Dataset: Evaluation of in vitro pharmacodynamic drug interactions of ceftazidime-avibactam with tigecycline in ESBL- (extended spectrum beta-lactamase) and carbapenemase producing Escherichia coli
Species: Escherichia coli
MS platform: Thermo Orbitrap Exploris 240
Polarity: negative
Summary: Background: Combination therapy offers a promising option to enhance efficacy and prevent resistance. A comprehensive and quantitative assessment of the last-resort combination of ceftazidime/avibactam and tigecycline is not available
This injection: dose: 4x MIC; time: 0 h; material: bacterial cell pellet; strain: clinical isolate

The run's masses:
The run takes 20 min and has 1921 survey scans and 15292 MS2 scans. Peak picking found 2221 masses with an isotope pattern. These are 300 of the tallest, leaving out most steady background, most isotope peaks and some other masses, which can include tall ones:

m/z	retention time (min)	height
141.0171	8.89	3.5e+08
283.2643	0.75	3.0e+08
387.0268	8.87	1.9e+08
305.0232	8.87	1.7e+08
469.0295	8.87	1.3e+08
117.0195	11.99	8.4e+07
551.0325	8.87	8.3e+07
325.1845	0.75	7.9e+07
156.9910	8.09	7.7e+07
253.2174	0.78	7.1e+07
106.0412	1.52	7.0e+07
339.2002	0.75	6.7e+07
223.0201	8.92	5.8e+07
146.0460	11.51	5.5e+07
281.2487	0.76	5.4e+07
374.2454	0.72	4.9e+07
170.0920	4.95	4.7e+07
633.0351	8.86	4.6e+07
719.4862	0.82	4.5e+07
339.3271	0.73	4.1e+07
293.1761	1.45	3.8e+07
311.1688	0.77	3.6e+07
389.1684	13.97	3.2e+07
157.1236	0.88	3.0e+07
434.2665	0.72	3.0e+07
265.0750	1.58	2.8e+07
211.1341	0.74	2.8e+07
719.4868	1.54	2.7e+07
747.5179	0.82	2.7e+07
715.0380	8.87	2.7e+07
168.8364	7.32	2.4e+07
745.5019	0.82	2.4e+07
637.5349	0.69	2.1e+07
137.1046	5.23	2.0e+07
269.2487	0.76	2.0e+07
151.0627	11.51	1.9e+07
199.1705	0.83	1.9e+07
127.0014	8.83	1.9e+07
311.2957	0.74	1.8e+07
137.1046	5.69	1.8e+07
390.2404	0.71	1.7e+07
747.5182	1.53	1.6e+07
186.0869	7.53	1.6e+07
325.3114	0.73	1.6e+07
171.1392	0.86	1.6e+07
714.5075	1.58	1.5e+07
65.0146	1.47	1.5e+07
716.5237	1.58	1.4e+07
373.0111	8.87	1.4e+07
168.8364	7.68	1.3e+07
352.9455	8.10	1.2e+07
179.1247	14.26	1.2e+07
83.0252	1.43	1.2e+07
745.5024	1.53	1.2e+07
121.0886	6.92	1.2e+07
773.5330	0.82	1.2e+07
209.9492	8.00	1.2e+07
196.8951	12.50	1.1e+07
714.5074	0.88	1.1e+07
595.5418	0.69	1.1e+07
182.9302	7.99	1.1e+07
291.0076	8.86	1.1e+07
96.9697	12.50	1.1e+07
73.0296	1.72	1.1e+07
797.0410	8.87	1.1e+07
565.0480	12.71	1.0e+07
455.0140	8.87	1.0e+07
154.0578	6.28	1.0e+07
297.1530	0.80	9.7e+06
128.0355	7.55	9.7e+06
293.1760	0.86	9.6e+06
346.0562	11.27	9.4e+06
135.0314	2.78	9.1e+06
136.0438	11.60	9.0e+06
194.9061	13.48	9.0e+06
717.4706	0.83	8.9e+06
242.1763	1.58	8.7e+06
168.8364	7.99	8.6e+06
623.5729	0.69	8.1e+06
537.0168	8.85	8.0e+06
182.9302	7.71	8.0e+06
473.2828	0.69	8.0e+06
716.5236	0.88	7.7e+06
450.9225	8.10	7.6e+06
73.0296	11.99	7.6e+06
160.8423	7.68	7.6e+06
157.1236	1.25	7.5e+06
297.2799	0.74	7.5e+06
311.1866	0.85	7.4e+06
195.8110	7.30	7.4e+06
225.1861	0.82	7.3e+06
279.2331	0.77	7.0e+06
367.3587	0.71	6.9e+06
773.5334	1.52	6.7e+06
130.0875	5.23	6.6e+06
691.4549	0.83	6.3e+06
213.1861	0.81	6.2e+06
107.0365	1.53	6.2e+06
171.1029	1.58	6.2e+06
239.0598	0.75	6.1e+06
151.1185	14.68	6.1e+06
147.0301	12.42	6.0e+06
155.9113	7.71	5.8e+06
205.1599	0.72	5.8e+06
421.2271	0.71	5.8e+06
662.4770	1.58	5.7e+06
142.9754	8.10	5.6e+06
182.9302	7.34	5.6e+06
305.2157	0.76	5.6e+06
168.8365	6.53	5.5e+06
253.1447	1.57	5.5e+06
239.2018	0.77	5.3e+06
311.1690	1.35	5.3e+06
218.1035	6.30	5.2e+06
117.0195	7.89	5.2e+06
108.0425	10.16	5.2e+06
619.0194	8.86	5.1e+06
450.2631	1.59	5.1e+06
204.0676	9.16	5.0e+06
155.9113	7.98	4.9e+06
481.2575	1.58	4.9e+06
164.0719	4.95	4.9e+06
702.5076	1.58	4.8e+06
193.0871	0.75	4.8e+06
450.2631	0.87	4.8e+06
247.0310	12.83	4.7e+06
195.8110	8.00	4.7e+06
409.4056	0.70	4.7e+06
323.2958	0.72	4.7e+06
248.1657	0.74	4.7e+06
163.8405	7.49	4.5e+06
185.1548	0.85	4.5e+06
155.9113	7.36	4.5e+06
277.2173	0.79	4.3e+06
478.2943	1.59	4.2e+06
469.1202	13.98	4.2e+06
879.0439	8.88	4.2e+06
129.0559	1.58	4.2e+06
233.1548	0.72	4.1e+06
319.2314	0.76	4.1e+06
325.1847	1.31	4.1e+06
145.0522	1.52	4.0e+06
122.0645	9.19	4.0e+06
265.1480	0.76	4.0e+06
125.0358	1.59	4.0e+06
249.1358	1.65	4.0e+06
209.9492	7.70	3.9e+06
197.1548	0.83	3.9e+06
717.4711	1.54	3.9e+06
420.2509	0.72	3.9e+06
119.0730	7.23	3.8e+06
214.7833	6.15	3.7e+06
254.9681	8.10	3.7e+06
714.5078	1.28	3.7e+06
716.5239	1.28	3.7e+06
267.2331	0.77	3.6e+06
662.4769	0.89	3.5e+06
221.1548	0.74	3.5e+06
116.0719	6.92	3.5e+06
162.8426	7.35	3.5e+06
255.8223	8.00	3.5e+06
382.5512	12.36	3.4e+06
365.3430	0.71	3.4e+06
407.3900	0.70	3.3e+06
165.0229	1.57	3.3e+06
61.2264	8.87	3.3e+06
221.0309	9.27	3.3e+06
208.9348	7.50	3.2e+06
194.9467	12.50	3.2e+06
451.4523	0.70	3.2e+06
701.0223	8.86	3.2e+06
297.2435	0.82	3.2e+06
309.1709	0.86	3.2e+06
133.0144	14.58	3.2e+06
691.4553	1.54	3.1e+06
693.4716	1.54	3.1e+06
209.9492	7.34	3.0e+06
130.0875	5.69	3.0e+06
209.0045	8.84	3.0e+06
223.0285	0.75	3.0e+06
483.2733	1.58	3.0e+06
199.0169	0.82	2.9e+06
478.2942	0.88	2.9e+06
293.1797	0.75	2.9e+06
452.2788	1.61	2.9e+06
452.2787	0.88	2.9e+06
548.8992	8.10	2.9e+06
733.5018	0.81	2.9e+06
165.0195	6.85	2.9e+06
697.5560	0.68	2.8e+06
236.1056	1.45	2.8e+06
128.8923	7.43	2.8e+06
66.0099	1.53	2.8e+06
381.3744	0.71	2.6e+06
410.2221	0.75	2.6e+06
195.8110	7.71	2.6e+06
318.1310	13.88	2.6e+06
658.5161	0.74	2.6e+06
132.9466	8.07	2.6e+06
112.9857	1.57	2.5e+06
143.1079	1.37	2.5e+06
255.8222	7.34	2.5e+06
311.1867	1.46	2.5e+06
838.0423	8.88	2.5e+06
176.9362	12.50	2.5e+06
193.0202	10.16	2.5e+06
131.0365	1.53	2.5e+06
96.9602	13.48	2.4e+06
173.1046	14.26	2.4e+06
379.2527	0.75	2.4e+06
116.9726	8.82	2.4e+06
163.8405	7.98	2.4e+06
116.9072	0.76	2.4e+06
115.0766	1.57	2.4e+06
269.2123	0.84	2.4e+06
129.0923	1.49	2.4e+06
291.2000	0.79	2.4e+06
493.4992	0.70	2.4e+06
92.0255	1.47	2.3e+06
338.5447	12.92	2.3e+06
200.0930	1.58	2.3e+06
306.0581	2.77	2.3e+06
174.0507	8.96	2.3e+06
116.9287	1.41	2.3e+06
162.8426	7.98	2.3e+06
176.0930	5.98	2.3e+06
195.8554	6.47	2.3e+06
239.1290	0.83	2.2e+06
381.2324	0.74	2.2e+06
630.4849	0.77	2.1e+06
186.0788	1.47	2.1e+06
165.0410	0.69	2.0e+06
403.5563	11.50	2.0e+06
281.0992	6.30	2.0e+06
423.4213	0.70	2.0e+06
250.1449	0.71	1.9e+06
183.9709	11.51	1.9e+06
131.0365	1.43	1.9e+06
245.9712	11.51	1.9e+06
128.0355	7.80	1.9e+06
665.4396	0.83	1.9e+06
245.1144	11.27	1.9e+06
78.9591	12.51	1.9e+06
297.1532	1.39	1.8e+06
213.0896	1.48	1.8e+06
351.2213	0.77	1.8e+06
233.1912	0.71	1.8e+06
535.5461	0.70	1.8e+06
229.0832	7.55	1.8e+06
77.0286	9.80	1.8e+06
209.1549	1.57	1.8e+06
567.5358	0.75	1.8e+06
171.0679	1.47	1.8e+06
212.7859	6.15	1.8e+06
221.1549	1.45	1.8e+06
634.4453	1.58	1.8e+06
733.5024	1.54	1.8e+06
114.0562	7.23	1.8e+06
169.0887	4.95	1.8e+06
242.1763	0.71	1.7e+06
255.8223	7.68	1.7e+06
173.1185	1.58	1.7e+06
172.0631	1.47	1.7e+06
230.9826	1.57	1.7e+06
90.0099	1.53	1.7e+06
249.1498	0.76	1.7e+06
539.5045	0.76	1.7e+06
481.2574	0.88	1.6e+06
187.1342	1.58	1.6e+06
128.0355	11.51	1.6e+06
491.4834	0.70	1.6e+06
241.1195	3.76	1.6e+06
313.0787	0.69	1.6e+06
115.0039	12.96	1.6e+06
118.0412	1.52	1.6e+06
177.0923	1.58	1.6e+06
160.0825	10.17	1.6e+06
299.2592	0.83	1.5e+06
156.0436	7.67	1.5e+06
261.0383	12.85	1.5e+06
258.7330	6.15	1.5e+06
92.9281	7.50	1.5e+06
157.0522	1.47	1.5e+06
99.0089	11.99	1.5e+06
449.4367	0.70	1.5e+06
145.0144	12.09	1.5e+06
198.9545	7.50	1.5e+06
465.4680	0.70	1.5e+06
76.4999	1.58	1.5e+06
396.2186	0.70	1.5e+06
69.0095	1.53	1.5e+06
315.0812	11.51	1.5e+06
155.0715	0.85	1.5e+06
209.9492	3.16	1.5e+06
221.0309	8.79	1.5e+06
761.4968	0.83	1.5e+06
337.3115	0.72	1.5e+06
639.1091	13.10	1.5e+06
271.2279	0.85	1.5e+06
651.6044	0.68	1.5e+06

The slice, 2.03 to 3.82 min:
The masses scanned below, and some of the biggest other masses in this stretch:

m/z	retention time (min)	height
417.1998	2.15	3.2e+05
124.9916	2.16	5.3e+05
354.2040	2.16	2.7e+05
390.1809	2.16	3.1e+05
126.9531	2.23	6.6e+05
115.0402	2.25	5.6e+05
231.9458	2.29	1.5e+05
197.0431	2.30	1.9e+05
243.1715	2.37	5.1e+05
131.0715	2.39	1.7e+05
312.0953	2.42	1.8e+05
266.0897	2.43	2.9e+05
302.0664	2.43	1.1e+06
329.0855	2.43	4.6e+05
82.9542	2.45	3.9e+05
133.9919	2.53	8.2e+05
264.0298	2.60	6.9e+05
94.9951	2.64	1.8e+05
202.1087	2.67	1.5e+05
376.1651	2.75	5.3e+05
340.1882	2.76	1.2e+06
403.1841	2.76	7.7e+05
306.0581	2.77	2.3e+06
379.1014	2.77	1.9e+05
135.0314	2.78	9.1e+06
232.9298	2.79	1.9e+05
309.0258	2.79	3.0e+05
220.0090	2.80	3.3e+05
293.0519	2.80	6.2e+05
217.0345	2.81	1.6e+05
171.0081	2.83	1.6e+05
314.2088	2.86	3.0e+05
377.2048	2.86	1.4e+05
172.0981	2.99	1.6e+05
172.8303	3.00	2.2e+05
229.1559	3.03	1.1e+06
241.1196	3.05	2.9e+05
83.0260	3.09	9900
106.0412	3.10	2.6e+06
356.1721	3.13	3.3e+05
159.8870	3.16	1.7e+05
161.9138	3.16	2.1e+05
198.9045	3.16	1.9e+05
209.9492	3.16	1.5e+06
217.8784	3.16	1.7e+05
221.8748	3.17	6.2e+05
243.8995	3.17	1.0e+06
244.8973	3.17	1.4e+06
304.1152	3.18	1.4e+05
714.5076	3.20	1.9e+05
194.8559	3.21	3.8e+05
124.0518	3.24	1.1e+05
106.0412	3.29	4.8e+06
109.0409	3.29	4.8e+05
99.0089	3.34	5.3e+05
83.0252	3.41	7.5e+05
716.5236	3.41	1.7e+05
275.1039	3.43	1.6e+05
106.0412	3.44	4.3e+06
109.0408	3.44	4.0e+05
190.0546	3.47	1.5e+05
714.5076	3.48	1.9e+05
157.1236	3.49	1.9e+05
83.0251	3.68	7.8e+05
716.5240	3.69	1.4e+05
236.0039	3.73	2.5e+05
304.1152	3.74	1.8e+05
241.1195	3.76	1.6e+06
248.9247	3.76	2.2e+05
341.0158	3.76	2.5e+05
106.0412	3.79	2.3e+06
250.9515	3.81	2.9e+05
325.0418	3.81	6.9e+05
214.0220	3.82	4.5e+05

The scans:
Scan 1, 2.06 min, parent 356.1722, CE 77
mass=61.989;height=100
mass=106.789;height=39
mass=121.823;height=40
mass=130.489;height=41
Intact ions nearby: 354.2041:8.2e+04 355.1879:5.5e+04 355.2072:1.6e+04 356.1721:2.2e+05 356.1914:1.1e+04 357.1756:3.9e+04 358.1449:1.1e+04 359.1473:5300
Ion formula probably C17H26NO7-. This ion alone may not settle the call. Some main peaks are unassigned, so the spectrum may be mixed.

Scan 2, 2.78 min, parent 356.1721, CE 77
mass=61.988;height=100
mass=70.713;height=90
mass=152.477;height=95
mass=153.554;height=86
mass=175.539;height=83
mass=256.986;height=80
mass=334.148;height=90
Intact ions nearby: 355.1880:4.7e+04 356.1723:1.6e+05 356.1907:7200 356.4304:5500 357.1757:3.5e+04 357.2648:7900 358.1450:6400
Ion formula probably C17H26NO7-. A better scan would help confirm this. Some main peaks are unassigned, so the spectrum may be mixed.

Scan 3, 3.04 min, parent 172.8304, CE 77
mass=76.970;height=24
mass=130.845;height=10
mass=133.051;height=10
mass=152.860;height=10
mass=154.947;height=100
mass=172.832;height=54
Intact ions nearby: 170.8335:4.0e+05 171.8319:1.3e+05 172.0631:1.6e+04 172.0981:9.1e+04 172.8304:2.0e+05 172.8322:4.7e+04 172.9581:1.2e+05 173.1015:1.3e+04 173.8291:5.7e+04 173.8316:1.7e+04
Likely inorganic or metal-containing ion. Estimated probability 0.65. The spectrum may be mixed.

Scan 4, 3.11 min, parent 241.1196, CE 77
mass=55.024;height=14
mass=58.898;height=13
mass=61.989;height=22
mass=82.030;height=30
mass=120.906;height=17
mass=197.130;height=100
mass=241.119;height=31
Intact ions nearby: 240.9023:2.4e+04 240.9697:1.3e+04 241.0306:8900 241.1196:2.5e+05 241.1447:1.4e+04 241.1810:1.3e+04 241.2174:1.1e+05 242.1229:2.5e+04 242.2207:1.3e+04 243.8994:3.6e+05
Composition C11H17N2O4-; not identified further. Estimated probability 0.99. Class: Carboxylic acids and derivatives.
Peak formulas, by exact mass:
  m/z 241.119 C11H17N2O4- (precursor)
  m/z 197.130 C10H17N2O2- loss of CO2
  m/z 82.030 C4H4NO- loss of C7H13NO3

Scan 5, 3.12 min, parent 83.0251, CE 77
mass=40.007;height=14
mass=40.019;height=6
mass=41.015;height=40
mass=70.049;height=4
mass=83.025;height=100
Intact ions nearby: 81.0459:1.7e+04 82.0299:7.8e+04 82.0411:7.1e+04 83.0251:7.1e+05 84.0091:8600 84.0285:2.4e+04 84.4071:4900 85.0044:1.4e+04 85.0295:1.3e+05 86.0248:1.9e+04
Composition C3H3N2O-; not identified further. Estimated probability 1.00.
Peak formulas, by exact mass:
  m/z 83.025 C3H3N2O- (precursor)
  m/z 40.019 C2H2N- loss of HNCO

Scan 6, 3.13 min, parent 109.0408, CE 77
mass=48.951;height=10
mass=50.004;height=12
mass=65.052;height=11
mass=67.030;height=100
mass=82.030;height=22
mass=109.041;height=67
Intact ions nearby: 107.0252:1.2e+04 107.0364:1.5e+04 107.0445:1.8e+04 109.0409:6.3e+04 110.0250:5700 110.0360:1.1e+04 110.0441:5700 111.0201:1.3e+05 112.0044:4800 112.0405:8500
Likely formula C5H6N2O ([M-H]-, ion C5H5N2O-). Estimated probability 0.97.
Candidates for C5H6N2O [M-H]-, with the chance of each:
  N-[(Z)-2-cyanoethenyl]acetamide, CC(=O)NC=CC#N (36%)
  N-(1-cyanoethenyl)acetamide, C=C(C#N)NC(C)=O (12%)
  1-Acetylimidazole, CC(=O)n1ccnc1 (4%)
  something else (48%)
Peak formulas, by exact mass:
  m/z 109.041 C5H5N2O- (precursor)
  m/z 82.030 C4H4NO- loss of HCN
  m/z 67.030 C3H3N2- loss of C2H2O
  m/z 50.004 C3N- loss of C2H5NO

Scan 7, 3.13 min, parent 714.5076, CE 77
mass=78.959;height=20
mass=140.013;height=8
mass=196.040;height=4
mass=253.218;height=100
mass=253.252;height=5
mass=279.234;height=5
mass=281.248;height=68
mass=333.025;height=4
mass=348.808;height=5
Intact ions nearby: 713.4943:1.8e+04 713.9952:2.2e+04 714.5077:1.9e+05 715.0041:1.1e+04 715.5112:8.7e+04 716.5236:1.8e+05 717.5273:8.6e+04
[M-H]- of PE 16:1_18:1, C39H74NO8P (rule-based lipid annotation). Double-bond positions are not determined.
Peak formulas, by exact mass:
  m/z 281.248 C18H33O2-
  m/z 253.218 C16H29O2-
  m/z 140.013 C2H7NO4P-
  m/z 78.959 O3P-

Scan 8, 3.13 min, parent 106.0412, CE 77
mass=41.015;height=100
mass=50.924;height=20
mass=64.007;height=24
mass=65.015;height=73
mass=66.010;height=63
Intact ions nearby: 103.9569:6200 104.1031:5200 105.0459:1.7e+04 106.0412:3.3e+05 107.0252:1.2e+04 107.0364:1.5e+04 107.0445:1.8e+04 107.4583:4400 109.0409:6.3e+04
Composition C5H4N3-; not identified further. Estimated probability 0.98.
Peak formulas, by exact mass:
  m/z 65.015 C3HN2- loss of C2H3N
  m/z 64.007 C3N2-•

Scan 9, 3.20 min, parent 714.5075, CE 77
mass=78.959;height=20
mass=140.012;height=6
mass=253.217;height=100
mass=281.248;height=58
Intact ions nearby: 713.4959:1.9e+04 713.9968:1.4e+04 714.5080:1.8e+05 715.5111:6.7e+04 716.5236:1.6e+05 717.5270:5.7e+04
[M-H]- of PE 16:1_18:1, C39H74NO8P (rule-based lipid annotation). Double-bond positions are not determined.
Peak formulas, by exact mass:
  m/z 281.248 C18H33O2-
  m/z 253.217 C16H29O2-
  m/z 140.012 C2H7NO4P-
  m/z 78.959 O3P-

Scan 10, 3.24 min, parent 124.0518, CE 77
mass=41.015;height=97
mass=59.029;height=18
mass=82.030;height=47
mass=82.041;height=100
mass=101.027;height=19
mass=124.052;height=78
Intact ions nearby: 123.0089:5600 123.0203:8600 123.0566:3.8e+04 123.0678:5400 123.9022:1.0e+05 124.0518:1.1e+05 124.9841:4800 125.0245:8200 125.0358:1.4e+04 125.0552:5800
Composition C5H6N3O-; not identified further. Estimated probability 1.00.
Peak formulas, by exact mass:
  m/z 124.052 C5H6N3O- (precursor)
  m/z 82.041 C3H4N3- loss of C2H2O
  m/z 82.030 C4H4NO- loss of CH2N2

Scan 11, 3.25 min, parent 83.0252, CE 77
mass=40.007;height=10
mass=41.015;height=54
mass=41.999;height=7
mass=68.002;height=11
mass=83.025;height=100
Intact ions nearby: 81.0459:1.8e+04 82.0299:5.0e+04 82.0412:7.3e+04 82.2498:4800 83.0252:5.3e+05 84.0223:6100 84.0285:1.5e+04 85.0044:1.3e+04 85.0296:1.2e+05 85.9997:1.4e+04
Likely formula C3H4N2O ([M-H]-, ion C3H3N2O-). Estimated probability 0.99.
Candidates for C3H4N2O [M-H]-, with the chance of each:
  N-cyanoacetamide, CC(=O)NC#N (43%)
  something else (57%)
Peak formulas, by exact mass:
  m/z 83.025 C3H3N2O- (precursor)
  m/z 68.002 C2N2O-•
  m/z 41.999 CNO- loss of C2H3N

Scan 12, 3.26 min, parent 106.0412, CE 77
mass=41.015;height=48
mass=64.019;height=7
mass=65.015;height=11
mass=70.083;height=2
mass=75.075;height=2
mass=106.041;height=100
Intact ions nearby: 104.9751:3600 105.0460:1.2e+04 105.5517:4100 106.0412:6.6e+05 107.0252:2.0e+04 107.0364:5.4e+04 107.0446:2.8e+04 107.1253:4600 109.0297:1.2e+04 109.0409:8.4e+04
Composition C5H4N3-; not identified further. Estimated probability 1.00.
Peak formulas, by exact mass:
  m/z 106.041 C5H4N3- (precursor)
  m/z 65.015 C3HN2- loss of C2H3N
  m/z 64.019 C4H2N- loss of CH2N2

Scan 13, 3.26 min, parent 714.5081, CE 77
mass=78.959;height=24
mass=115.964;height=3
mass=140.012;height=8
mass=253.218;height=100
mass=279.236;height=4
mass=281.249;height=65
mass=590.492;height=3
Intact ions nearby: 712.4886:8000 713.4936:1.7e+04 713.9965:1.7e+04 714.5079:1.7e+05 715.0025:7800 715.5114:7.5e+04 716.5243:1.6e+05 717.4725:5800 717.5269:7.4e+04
The fragments point to phosphatidylethanolamine: PE 16:1_18:1, C39H74NO8P, [M-H]-. Chain lengths come from the fragments; sn-positions and double-bond positions are open.
Peak formulas, by exact mass:
  m/z 281.249 C18H33O2-
  m/z 253.218 C16H29O2-
  m/z 140.012 C2H7NO4P-
  m/z 78.959 O3P-

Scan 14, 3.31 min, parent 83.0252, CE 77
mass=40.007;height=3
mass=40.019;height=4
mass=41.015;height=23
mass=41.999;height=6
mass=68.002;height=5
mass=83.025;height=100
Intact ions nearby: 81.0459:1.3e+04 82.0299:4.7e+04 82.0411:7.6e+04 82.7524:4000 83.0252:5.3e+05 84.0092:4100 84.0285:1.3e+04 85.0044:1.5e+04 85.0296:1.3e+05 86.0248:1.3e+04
Composition C3H3N2O-; not identified further. Estimated probability 1.00.
Peak formulas, by exact mass:
  m/z 83.025 C3H3N2O- (precursor)
  m/z 68.002 C2N2O-•
  m/z 41.999 CNO- loss of C2H3N
  m/z 40.019 C2H2N- loss of HNCO

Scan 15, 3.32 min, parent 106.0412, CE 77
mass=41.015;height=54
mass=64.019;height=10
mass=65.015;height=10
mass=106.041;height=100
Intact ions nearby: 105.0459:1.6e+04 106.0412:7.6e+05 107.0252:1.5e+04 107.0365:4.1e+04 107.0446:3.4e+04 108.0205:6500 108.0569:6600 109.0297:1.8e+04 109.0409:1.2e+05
Likely formula C5H5N3 ([M-H]-, ion C5H4N3-). Estimated probability 0.90.
Candidates for C5H5N3 [M-H]-, with the chance of each:
  5-ethynyl-1H-imidazol-2-amine, C#Cc1cnc(N)[nH]1 (11%)
  CC(CC#N)=NC#N (in silico) (4%)
  something else (85%)
Peak formulas, by exact mass:
  m/z 106.041 C5H4N3- (precursor)
  m/z 65.015 C3HN2- loss of C2H3N
  m/z 64.019 C4H2N- loss of CH2N2

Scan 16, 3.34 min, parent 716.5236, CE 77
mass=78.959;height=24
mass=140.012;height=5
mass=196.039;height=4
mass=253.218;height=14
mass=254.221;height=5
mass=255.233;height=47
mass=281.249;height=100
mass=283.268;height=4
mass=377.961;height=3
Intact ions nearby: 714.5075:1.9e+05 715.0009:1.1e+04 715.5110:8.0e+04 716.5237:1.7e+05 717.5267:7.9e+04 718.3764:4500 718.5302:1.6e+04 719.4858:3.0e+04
Fragments are those of a phosphatidylethanolamine. Mass fits PE 16:0_18:1, C39H76NO8P, as [M-H]-. Double-bond positions are not determined.
Peak formulas, by exact mass:
  m/z 281.249 C18H33O2-
  m/z 255.233 C16H31O2-
  m/z 253.218 C16H29O2-
  m/z 196.039 C5H11NO5P-
  m/z 140.012 C2H7NO4P-
  m/z 78.959 O3P-

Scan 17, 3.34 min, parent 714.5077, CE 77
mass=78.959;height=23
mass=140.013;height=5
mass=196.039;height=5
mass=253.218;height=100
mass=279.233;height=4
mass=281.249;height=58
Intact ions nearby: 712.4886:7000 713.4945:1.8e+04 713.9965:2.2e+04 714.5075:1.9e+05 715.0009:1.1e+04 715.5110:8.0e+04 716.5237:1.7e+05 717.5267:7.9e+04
Fragments are those of a phosphatidylethanolamine. Mass fits PE 16:1_18:1, C39H74NO8P, as [M-H]-. Double-bond positions are not determined.
Peak formulas, by exact mass:
  m/z 281.249 C18H33O2-
  m/z 279.233 C18H31O2-
  m/z 253.218 C16H29O2-
  m/z 196.039 C5H11NO5P-
  m/z 140.013 C2H7NO4P-
  m/z 78.959 O3P-

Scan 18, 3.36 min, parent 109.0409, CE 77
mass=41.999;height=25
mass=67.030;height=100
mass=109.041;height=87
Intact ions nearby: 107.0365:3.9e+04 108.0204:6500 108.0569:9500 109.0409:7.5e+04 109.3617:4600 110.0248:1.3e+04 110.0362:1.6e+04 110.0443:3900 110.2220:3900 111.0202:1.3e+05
Likely formula C5H6N2O ([M-H]-, ion C5H5N2O-). Estimated probability 0.98.
Candidates for C5H6N2O [M-H]-, with the chance of each:
  1-Acetylimidazole, CC(=O)n1ccnc1 (16%)
  1-(1H-imidazol-5-yl)ethanone, CC(=O)c1cnc[nH]1 (12%)
  1-(1H-imidazol-2-yl)ethanone, CC(=O)c1ncc[nH]1 (7%)
  1-(1H-pyrazol-5-yl)ethanone, CC(=O)c1ccn[nH]1 (4%)
  something else (61%)
Peak formulas, by exact mass:
  m/z 109.041 C5H5N2O- (precursor)
  m/z 67.030 C3H3N2- loss of C2H2O
  m/z 41.999 CNO- loss of C4H5N

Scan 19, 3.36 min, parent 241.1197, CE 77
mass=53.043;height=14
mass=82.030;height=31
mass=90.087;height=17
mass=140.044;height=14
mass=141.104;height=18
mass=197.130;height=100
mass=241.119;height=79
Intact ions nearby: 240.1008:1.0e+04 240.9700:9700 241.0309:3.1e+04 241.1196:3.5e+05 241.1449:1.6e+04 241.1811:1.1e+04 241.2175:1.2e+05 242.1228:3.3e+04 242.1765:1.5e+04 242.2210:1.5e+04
Likely formula C11H18N2O4 ([M-H]-, ion C11H17N2O4-). Estimated probability 0.95. Class: Carboxylic acids and derivatives.
Candidates for C11H18N2O4 [M-H]-, with the chance of each:
  Pyroglutamylleucine, CC(C)CC(NC(=O)C1CCC(=O)N1)C(=O)O (41%)
  PyroglutamylIsoleucine, CCC(C)C(NC(=O)C1CCC(=O)N1)C(=O)O (28%)
  2-[(5-oxopyrrolidine-2-carbonyl)amino]hexanoic acid, CCCCC(NC(=O)C1CCC(=O)N1)C(=O)O (5%)
  something else (26%)
Peak formulas, by exact mass:
  m/z 241.119 C11H17N2O4- (precursor)
  m/z 197.130 C10H17N2O2- loss of CO2
  m/z 141.104 C7H13N2O- loss of C4H4O3
  m/z 82.030 C4H4NO- loss of C7H13NO3

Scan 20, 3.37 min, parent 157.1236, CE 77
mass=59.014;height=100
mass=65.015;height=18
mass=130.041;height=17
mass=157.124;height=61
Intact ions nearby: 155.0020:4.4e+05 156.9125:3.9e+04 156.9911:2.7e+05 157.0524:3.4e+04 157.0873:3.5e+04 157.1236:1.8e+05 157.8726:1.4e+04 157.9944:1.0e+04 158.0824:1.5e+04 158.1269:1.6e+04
Likely formula C9H18O2 ([M-H]-, ion C9H17O2-). Estimated probability 0.99.
Candidates for C9H18O2 [M-H]-, with the chance of each:
  3,5,5-trimethyl-hexanoic acid, CC(CC(=O)O)CC(C)(C)C (10%)
  something else (90%)
Peak formulas, by exact mass:
  m/z 157.124 C9H17O2- (precursor)
  m/z 59.014 C2H3O2- loss of C7H14

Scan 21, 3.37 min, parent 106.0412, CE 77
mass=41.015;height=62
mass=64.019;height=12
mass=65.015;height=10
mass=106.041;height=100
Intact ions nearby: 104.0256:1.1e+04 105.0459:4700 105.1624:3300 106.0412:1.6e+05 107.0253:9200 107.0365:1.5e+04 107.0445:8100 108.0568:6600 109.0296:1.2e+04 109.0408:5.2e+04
Likely formula C5H5N3 ([M-H]-, ion C5H4N3-). Estimated probability 0.90.
Candidates for C5H5N3 [M-H]-, with the chance of each:
  5-ethynyl-1H-imidazol-2-amine, C#Cc1cnc(N)[nH]1 (11%)
  CC(CC#N)=NC#N (in silico) (4%)
  something else (85%)
Peak formulas, by exact mass:
  m/z 106.041 C5H4N3- (precursor)
  m/z 65.015 C3HN2- loss of C2H3N
  m/z 64.019 C4H2N- loss of CH2N2

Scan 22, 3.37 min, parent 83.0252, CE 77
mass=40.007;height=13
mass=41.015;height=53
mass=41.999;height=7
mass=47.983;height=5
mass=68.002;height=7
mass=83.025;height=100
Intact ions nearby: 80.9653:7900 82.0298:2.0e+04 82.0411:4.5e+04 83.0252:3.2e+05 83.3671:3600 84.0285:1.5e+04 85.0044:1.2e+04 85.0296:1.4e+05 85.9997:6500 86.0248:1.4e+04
Likely formula C3H4N2O ([M-H]-, ion C3H3N2O-). Estimated probability 0.98.
Candidates for C3H4N2O [M-H]-, with the chance of each:
  N-cyanoacetamide, CC(=O)NC#N (43%)
  something else (57%)
Peak formulas, by exact mass:
  m/z 83.025 C3H3N2O- (precursor)
  m/z 68.002 C2N2O-•
  m/z 41.999 CNO- loss of C2H3N

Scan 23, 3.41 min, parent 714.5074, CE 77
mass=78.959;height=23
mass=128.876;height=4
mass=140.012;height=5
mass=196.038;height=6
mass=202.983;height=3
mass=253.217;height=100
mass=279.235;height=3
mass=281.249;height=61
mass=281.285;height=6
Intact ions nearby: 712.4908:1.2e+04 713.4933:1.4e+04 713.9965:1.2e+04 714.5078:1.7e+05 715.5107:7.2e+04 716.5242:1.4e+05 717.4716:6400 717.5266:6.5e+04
Level 3: PE 16:1_18:1 | C39H74NO8P | [M-H]-. Chain lengths come from the fragments; sn-positions and double-bond positions are open.
Peak formulas, by exact mass:
  m/z 281.285 C19H37O-
  m/z 281.249 C18H33O2-
  m/z 253.217 C16H29O2-
  m/z 196.038 C5H11NO5P-
  m/z 140.012 C2H7NO4P-
  m/z 78.959 O3P-

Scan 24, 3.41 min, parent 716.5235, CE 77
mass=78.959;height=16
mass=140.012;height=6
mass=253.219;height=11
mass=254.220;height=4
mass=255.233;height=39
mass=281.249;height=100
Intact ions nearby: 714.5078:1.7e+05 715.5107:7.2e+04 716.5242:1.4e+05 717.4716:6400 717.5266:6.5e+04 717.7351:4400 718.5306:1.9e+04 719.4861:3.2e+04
PE 16:0_18:1, C39H76NO8P, [M-H]-; phosphatidylethanolamine by its class-specific fragments.
Peak formulas, by exact mass:
  m/z 281.249 C18H33O2-
  m/z 255.233 C16H31O2-
  m/z 140.012 C2H7NO4P-
  m/z 78.959 O3P-

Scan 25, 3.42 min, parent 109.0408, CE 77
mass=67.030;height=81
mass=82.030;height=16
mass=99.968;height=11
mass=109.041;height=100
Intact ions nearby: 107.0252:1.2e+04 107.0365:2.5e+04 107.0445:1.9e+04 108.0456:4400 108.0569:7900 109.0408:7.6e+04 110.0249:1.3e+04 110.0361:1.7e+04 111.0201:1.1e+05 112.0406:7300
Likely formula C5H6N2O ([M-H]-, ion C5H5N2O-). Estimated probability 0.98.
Candidates for C5H6N2O [M-H]-, with the chance of each:
  1-Acetylimidazole, CC(=O)n1ccnc1 (15%)
  N-[(Z)-2-cyanoethenyl]acetamide, CC(=O)NC=CC#N (5%)
  N-(1-cyanoethenyl)acetamide, C=C(C#N)NC(C)=O (5%)
  something else (75%)
Peak formulas, by exact mass:
  m/z 109.041 C5H5N2O- (precursor)
  m/z 82.030 C4H4NO- loss of HCN
  m/z 67.030 C3H3N2- loss of C2H2O

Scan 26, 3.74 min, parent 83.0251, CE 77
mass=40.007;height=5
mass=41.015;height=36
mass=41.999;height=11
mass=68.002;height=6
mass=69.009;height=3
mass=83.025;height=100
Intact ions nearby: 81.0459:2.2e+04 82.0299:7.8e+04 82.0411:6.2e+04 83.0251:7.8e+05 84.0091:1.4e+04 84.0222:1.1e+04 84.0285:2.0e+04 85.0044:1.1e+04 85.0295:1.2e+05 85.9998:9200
Likely formula C3H4N2O ([M-H]-, ion C3H3N2O-). Estimated probability 0.96.
Candidates for C3H4N2O [M-H]-, with the chance of each:
  N-cyanoacetamide, CC(=O)NC#N (43%)
  something else (57%)
Peak formulas, by exact mass:
  m/z 83.025 C3H3N2O- (precursor)
  m/z 69.009 C2HN2O- loss of CH2
  m/z 68.002 C2N2O-•
  m/z 41.999 CNO- loss of C2H3N

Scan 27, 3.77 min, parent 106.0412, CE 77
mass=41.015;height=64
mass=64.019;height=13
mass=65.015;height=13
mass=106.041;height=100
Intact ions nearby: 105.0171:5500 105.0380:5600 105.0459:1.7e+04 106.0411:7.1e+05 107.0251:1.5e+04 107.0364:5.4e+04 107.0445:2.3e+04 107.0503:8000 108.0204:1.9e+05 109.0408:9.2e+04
Composition C5H4N3-; not identified further. Estimated probability 1.00.
Peak formulas, by exact mass:
  m/z 106.041 C5H4N3- (precursor)
  m/z 65.015 C3HN2- loss of C2H3N
  m/z 64.019 C4H2N- loss of CH2N2

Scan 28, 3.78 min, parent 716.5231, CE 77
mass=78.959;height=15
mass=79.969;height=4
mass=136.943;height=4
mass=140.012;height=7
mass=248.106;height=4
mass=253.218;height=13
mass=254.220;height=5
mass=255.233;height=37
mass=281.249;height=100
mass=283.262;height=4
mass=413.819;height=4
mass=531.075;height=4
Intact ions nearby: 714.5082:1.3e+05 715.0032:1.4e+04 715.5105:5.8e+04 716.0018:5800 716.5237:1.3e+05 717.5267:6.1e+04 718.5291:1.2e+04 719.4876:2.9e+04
Lipid: PE 16:0_18:1 (C39H76NO8P, [M-H]-).
Peak formulas, by exact mass:
  m/z 281.249 C18H33O2-
  m/z 255.233 C16H31O2-
  m/z 253.218 C16H29O2-
  m/z 140.012 C2H7NO4P-
  m/z 78.959 O3P-

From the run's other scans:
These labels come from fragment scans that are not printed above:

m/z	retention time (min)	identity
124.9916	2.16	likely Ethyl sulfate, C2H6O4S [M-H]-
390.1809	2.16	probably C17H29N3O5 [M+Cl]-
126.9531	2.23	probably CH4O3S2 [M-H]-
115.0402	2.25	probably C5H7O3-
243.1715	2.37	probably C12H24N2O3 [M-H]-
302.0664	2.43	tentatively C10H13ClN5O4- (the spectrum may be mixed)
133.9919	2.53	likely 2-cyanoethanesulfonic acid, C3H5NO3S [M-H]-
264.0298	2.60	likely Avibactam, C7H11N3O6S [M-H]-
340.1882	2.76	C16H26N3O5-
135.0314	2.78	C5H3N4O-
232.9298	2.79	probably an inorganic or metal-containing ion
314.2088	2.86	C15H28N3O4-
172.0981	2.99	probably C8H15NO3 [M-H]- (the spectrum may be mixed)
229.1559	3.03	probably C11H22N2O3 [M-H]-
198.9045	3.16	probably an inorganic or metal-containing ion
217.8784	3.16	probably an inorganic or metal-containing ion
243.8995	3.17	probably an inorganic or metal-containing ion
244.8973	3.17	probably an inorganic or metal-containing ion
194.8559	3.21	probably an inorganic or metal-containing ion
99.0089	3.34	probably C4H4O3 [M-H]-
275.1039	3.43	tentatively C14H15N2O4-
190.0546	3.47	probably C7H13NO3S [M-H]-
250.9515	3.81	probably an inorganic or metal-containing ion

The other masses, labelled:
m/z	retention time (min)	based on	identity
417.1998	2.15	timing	probably [M+NO3]- of the molecule that gives 390.1809 (C17H29N3O5)
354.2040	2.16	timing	probably [M-H]- of the molecule that gives 390.1809 (C17H29N3O5)
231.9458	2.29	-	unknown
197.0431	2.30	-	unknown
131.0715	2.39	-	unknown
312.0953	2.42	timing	probably [M+HCOO]- of the molecule that gives 302.0664 (tentatively C10H13N5O4)
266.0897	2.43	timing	probably [M-H]- of the molecule that gives 302.0664 (tentatively C10H13N5O4)
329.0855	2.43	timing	probably [M+NO3]- of the molecule that gives 302.0664 (tentatively C10H13N5O4)
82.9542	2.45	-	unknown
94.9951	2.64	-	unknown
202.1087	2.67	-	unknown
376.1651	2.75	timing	probably [M+Cl]- of the molecule that gives 340.1882 (C16H27N3O5)
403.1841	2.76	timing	probably [M+NO3]- of the molecule that gives 340.1882 (C16H27N3O5)
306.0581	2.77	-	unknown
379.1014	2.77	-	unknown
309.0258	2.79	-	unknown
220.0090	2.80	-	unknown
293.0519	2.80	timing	probably [2M+Na-2H]- of the molecule that gives 135.0314 (C5H4N4O)
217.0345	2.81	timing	probably [M-H+CH3COONa]- of the molecule that gives 135.0314 (C5H4N4O)
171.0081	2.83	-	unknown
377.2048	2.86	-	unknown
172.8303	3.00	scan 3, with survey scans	probably an isotope peak of 170.8334
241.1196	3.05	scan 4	C11H17N2O4-
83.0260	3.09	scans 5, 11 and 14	probably C3H4N2O [M-H]-
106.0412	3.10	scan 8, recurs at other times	C5H4N3- (perhaps background, or a peak's tail)
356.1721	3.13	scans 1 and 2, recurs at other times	tentatively C17H26NO7- (the spectrum may be mixed) (perhaps background, or a peak's tail)
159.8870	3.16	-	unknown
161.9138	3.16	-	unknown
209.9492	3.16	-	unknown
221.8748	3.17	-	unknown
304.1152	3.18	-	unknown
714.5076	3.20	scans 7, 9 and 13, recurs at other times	PE 16:1_18:1, C39H74NO8P [M-H]- (perhaps background, or a peak's tail)
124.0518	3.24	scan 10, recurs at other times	C5H6N3O- (perhaps background, or a peak's tail)
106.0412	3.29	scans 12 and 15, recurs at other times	probably C5H5N3 [M-H]- (perhaps background, or a peak's tail)
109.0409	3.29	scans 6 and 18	probably C5H6N2O [M-H]-
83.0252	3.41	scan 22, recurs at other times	probably C3H4N2O [M-H]- (perhaps background, or a peak's tail)
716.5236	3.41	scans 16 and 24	PE 16:0_18:1, C39H76NO8P [M-H]-
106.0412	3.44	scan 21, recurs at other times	probably C5H5N3 [M-H]- (perhaps background, or a peak's tail)
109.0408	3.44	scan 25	probably C5H6N2O [M-H]-
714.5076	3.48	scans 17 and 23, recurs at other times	PE 16:1_18:1, C39H74NO8P [M-H]- (perhaps background, or a peak's tail)
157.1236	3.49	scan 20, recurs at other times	probably C9H18O2 [M-H]- (perhaps background, or a peak's tail)
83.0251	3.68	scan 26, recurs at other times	probably C3H4N2O [M-H]- (perhaps background, or a peak's tail)
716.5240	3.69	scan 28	PE 16:0_18:1, C39H76NO8P [M-H]-
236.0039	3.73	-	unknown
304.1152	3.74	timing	probably [M+NO3]- of the molecule that gives 241.1195 (C11H18N2O4)
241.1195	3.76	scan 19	probably C11H18N2O4 [M-H]-
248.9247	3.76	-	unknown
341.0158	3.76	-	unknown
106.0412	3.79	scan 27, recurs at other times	C5H4N3- (perhaps background, or a peak's tail)
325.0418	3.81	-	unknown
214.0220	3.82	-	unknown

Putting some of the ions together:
- At 2.16 min, 3 masses probably come from one molecule, C17H29N3O5: 390.1809 [M+Cl]-, 354.2040 [M-H]- and 417.1998 [M+NO3]-.
- At 2.43 min, 4 masses probably come from one molecule, C10H13N5O4: 302.0664 [M+Cl]-, 266.0897 [M-H]-, 312.0953 [M+HCOO]- and 329.0855 [M+NO3]-.
- At 2.76 min, 3 masses probably come from one molecule, C16H27N3O5: 340.1882 [M-H]-, 376.1651 [M+Cl]- and 403.1841 [M+NO3]-.
- At 2.78 min, 3 masses probably come from one molecule, C5H4N4O: 135.0314 [M-H]-, 217.0345 [M-H+CH3COONa]- and 293.0519 [2M+Na-2H]-.
- At 3.76 min, 2 masses probably come from one molecule, C11H18N2O4: 241.1195 [M-H]- and 304.1152 [M+NO3]-.